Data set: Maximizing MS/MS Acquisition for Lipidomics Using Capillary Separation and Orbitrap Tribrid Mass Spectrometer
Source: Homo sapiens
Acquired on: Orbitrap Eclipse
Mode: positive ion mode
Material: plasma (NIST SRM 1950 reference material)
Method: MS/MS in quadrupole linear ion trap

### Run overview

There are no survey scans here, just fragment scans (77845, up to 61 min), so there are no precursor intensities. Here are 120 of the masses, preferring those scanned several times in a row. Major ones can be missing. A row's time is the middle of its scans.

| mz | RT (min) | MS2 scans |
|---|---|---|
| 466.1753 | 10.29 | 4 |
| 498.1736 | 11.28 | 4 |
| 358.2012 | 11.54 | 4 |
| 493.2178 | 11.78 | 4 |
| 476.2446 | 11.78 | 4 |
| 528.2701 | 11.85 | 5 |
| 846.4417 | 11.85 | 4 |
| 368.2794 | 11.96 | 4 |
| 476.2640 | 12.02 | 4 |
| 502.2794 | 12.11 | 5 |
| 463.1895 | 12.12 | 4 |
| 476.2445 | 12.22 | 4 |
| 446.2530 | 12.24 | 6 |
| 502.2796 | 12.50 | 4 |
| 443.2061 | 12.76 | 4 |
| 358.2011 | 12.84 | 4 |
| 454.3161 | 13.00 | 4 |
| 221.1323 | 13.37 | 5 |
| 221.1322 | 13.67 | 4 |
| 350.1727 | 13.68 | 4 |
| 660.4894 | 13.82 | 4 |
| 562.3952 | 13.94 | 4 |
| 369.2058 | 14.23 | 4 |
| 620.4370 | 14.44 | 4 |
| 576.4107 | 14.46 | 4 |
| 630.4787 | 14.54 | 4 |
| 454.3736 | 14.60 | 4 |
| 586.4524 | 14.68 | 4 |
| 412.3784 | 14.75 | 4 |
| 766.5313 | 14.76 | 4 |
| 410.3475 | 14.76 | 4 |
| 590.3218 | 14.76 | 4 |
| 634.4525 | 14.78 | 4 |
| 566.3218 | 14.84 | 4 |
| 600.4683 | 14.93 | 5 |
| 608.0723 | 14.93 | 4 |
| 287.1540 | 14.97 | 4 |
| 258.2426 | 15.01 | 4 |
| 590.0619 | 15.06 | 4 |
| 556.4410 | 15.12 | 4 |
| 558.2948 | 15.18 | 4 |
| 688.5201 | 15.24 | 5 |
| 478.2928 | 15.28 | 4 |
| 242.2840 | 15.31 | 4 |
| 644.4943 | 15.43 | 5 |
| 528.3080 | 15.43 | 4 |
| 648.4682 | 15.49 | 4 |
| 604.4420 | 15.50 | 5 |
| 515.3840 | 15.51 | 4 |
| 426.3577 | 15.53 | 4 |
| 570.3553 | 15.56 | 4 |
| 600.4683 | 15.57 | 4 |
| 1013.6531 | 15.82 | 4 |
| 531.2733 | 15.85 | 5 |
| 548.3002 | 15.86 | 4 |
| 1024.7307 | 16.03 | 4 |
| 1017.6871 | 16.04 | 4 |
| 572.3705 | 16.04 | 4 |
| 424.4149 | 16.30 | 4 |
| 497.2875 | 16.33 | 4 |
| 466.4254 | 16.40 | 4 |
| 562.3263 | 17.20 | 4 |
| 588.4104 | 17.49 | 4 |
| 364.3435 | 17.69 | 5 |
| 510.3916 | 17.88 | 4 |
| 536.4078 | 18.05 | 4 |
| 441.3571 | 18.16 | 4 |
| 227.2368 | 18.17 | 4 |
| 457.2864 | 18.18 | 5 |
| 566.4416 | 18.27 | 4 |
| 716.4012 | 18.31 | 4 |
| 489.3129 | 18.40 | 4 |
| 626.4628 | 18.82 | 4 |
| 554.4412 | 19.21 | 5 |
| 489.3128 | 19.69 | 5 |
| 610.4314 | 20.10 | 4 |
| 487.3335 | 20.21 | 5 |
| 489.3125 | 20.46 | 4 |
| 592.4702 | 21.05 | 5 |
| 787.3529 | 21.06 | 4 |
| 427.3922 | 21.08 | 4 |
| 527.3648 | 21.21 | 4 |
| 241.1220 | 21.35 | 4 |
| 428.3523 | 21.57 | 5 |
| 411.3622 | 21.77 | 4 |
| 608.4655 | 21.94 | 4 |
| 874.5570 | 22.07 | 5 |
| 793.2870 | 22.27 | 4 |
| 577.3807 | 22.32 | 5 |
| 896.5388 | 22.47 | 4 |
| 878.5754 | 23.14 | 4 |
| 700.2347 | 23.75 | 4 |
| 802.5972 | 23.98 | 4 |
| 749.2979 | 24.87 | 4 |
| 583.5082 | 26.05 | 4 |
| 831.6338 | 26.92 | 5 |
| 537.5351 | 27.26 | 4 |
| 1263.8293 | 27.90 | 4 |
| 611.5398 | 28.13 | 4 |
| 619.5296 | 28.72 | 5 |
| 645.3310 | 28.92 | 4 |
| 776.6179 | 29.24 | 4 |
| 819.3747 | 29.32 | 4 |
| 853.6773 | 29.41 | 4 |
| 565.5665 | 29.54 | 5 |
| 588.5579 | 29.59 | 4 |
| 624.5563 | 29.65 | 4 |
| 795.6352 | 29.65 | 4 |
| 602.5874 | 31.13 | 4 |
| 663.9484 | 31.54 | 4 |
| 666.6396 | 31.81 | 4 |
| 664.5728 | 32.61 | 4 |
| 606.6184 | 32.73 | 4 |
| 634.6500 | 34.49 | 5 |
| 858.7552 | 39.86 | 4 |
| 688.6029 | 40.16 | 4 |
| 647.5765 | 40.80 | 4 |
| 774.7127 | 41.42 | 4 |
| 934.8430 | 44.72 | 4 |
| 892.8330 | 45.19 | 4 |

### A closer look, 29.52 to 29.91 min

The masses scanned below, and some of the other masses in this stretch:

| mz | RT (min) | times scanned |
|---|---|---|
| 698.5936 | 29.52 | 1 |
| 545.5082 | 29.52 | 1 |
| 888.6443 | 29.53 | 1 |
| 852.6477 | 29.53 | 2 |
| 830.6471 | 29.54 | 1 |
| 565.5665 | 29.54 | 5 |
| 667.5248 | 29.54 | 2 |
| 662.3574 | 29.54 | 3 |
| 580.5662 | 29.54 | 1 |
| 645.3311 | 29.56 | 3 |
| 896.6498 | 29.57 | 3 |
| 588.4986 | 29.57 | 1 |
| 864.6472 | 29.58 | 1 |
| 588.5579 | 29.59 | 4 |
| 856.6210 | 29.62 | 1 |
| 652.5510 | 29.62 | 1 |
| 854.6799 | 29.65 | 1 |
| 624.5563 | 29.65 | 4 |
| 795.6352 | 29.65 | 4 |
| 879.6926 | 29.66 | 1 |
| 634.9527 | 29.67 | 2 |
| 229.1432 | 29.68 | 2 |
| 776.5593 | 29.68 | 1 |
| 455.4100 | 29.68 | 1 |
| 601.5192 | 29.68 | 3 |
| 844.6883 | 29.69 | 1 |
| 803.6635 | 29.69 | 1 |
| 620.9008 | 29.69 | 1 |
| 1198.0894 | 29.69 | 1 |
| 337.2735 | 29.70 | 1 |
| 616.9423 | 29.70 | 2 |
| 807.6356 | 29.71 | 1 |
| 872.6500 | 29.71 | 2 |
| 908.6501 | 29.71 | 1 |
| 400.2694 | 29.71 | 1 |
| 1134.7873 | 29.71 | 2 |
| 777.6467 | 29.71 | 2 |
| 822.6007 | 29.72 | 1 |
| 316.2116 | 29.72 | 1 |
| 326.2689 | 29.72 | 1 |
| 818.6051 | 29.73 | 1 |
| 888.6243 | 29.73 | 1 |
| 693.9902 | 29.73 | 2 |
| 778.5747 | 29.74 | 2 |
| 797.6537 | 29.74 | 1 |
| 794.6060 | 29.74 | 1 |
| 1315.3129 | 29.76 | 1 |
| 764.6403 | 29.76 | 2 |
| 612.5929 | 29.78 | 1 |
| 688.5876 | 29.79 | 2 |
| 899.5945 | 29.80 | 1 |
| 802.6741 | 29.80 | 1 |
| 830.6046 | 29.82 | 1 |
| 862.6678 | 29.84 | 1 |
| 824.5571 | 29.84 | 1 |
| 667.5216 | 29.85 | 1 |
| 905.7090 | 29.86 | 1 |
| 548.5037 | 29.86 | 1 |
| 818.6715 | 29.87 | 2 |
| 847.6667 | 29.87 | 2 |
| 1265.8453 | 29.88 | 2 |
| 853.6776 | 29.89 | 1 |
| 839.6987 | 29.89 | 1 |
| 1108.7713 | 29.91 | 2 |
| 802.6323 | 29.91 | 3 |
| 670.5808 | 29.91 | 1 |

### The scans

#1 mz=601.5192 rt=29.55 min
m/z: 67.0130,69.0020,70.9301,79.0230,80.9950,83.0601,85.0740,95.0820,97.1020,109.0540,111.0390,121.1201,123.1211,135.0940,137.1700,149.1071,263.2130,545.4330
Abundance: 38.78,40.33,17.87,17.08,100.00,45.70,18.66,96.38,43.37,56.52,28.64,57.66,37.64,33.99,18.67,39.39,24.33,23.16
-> No formula scored well. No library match.

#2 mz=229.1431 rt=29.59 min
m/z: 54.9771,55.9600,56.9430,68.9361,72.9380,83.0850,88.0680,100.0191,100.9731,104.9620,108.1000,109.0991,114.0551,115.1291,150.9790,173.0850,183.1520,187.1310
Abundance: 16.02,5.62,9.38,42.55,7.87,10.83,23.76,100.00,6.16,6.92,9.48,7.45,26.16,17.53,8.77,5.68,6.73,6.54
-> Mass differences fit C6H10O4 to 83.0850. No formula scored well. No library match.

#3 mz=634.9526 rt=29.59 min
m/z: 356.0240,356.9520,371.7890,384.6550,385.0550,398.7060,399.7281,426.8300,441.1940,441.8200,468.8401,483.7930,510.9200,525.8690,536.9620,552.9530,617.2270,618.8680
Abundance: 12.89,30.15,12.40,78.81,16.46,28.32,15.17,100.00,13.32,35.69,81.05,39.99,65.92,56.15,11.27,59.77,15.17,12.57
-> Reads as inorganic or metal-containing ion. (p = 0.65)

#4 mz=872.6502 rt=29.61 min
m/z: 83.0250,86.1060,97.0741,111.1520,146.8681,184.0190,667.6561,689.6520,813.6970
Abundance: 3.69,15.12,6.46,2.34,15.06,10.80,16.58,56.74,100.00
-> Ion formula C50H92NNaO7P+; adduct and structure open. This scan alone may not settle the call. Much of the strong signal is not assigned to this ion.

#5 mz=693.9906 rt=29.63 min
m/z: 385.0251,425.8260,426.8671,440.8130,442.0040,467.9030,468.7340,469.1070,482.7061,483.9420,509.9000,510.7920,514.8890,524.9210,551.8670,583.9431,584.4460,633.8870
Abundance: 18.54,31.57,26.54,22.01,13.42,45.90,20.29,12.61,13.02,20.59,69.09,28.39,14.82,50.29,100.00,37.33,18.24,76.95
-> Reads as inorganic or metal-containing ion. (p = 0.65)

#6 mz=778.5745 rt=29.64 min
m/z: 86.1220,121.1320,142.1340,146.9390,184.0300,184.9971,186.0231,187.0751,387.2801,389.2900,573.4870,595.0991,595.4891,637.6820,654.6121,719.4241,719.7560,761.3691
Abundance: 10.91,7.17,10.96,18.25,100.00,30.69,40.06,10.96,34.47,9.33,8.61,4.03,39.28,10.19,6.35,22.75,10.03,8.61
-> Tentative composition C45H81NO7P+. (p = 0.74).
Assigned peaks: 187.0751 C12H11O2+; 573.4870 C37H65O4+

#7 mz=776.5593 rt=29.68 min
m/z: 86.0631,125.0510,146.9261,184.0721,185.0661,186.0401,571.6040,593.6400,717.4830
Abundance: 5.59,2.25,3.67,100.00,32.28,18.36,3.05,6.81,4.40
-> Tentative composition C45H79NO7P+.
Assigned peaks: 184.0721 C5H15NO4P+; 717.4830 C42H70O7P+ (loss of C3H9N)

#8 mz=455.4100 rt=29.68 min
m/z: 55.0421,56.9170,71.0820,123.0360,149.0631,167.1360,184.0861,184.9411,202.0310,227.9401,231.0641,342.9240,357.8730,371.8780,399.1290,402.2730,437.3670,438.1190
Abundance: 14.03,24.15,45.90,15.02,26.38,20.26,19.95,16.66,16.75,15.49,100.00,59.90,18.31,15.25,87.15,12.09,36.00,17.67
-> Tentative composition C28H55O4+.

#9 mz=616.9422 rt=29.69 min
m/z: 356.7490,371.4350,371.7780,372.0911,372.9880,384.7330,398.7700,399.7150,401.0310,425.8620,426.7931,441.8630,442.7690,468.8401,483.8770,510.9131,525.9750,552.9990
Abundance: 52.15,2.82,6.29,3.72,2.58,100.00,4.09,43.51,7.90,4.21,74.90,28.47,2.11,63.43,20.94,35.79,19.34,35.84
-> Reads as inorganic or metal-containing ion. (p = 0.65)

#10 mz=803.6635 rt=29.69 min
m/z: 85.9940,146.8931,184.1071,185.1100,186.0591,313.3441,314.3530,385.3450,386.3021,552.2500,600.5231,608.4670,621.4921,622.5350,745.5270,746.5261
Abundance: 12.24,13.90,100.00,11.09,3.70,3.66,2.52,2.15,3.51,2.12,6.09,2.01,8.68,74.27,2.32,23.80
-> Tentative composition C45H92N2O7P+. This scan alone may not settle the call. Much of the strong signal is not assigned to this ion.

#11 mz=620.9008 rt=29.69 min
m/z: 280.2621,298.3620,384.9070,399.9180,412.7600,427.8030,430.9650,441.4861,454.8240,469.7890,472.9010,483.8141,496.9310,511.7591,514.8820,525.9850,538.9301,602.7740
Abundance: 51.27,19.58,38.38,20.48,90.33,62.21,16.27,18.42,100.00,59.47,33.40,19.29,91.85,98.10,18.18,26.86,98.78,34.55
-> Reads as inorganic or metal-containing ion. (p = 0.65)

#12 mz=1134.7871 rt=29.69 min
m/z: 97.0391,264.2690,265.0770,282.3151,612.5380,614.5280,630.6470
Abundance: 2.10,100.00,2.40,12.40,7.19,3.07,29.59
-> Tentative composition C60H112NO18+. This scan alone may not settle the call.

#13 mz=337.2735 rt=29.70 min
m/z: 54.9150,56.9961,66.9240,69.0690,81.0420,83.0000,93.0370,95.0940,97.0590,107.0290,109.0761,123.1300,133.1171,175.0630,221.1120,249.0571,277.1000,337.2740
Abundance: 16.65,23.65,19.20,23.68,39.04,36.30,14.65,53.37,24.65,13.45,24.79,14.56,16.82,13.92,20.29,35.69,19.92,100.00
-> No formula scored well. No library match.

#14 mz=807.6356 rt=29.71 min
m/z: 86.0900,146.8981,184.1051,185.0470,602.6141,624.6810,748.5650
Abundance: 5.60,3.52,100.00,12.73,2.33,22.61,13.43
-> Tentative composition C45H89N2NaO6P+. Another ion of the same compound would help confirm this. Much of the strong signal is not assigned to this ion.

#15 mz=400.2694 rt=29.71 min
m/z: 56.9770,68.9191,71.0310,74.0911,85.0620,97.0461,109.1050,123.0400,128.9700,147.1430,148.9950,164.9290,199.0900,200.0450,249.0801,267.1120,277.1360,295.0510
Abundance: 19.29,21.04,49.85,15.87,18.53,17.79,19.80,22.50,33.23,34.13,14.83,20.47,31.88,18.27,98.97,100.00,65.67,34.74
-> Tentative composition C21H38NO6+. Much of the strong signal is not assigned to this ion.

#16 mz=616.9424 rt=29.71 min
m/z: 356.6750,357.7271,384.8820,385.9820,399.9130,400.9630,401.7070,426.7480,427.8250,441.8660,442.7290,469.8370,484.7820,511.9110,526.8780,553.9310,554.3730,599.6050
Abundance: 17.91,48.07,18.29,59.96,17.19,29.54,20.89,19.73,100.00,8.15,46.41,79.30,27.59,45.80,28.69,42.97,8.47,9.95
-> Reads as inorganic or metal-containing ion. (p = 0.65)

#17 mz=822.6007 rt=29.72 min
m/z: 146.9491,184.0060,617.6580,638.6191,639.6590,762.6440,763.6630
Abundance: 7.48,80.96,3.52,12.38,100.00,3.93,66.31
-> Tentative composition C45H86NNaO8P+. Another ion of the same compound would help confirm this.

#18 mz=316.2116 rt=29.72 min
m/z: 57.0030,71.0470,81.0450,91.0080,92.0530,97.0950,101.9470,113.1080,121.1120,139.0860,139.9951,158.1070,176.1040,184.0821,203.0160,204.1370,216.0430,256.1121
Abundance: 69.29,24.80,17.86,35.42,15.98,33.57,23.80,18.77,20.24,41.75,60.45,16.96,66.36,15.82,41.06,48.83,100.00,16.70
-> No formula scored well. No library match.

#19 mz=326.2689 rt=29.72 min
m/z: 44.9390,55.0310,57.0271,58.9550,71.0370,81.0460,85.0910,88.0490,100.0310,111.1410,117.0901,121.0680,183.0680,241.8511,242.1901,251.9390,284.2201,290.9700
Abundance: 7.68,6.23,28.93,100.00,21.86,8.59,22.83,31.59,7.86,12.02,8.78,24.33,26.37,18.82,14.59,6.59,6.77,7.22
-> Tentative composition C19H36NO3+. Much of the strong signal is not assigned to this ion.

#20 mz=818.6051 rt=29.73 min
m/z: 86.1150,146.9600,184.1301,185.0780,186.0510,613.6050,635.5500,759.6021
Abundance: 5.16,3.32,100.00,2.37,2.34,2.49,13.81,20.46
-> Tentative composition C48H85NO7P+. This scan alone may not settle the call. Much of the strong signal is not assigned to this ion.

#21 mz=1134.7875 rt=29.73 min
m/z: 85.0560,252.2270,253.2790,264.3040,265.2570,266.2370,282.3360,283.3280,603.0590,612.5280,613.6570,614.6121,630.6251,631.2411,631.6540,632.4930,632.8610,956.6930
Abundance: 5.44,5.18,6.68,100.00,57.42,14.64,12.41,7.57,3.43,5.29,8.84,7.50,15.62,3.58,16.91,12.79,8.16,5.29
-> Tentative composition C60H112NO18+. Much of the strong signal is not assigned to this ion.

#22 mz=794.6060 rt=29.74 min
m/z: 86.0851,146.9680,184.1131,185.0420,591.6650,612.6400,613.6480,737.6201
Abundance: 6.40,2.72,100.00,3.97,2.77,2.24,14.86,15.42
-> Tentative composition C46H85NO7P+.

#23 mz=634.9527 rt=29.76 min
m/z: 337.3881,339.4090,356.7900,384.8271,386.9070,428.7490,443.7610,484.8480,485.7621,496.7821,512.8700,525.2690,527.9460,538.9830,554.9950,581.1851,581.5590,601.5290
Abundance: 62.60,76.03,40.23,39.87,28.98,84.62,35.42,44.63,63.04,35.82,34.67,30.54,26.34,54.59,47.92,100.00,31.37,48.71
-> Reads as inorganic or metal-containing ion. (p = 0.65)

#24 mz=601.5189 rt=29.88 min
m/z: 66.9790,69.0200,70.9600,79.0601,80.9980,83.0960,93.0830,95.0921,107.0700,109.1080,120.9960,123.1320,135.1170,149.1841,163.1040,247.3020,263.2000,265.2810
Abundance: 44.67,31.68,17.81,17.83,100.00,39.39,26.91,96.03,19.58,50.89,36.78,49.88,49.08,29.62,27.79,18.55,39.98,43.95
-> No formula scored well. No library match.

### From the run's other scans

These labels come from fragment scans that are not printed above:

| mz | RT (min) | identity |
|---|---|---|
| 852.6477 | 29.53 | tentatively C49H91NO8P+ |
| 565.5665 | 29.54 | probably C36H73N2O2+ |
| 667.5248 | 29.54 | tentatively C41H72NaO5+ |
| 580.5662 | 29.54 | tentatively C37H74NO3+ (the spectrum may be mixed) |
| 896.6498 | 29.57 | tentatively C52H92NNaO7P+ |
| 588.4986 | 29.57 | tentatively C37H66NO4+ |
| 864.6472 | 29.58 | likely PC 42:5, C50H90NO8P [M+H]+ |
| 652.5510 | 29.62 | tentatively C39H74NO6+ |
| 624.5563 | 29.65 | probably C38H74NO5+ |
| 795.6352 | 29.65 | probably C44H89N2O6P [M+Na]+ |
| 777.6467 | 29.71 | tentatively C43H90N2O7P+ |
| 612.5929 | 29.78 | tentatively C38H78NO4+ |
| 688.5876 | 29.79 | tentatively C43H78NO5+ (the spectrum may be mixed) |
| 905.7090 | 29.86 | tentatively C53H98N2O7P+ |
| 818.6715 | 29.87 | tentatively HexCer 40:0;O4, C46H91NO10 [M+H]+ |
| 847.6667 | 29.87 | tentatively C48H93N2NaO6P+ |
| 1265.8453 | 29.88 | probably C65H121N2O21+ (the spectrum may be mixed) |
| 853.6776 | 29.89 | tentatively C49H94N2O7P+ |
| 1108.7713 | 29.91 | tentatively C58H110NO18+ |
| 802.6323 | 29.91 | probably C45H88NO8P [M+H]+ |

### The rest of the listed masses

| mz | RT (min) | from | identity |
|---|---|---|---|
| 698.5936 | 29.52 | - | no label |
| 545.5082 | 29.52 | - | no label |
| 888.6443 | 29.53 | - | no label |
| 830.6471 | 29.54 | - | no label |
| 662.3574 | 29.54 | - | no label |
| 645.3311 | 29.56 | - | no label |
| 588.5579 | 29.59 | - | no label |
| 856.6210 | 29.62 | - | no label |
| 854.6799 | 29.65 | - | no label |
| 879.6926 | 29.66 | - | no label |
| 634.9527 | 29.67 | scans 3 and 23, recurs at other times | probably an inorganic or metal-containing ion (perhaps background, or a peak's tail) |
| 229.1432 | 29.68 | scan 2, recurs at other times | no label (perhaps background, or a peak's tail) |
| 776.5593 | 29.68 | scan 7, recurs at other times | tentatively C45H79NO7P+ (perhaps background, or a peak's tail) |
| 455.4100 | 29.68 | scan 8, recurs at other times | tentatively C28H55O4+ (perhaps background, or a peak's tail) |
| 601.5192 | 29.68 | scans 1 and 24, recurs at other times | no label (perhaps background, or a peak's tail) |
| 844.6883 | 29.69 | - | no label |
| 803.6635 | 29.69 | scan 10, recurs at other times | tentatively C45H92N2O7P+ (the spectrum may be mixed) (perhaps background, or a peak's tail) |
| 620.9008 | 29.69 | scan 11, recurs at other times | probably an inorganic or metal-containing ion (perhaps background, or a peak's tail) |
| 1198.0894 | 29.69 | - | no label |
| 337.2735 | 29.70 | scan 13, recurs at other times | no label (perhaps background, or a peak's tail) |
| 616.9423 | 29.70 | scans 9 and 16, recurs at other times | probably an inorganic or metal-containing ion (perhaps background, or a peak's tail) |
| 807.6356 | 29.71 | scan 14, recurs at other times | tentatively C45H89N2NaO6P+ (the spectrum may be mixed) (perhaps background, or a peak's tail) |
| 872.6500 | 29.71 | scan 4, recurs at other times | probably C50H92NNaO7P+ (the spectrum may be mixed) (perhaps background, or a peak's tail) |
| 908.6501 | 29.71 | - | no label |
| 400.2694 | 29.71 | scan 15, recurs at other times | tentatively C21H38NO6+ (the spectrum may be mixed) (perhaps background, or a peak's tail) |
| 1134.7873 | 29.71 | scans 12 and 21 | tentatively C60H112NO18+ |
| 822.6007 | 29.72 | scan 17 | tentatively C45H86NNaO8P+ |
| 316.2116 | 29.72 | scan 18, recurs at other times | no label (perhaps background, or a peak's tail) |
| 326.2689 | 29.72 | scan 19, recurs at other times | tentatively C19H36NO3+ (the spectrum may be mixed) (perhaps background, or a peak's tail) |
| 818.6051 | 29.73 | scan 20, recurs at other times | tentatively C48H85NO7P+ (the spectrum may be mixed) (perhaps background, or a peak's tail) |
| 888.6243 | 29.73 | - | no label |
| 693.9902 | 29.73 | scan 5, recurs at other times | probably an inorganic or metal-containing ion (perhaps background, or a peak's tail) |
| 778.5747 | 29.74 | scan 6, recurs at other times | tentatively C45H81NO7P+ (perhaps background, or a peak's tail) |
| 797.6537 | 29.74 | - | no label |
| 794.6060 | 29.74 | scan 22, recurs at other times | tentatively C46H85NO7P+ (perhaps background, or a peak's tail) |
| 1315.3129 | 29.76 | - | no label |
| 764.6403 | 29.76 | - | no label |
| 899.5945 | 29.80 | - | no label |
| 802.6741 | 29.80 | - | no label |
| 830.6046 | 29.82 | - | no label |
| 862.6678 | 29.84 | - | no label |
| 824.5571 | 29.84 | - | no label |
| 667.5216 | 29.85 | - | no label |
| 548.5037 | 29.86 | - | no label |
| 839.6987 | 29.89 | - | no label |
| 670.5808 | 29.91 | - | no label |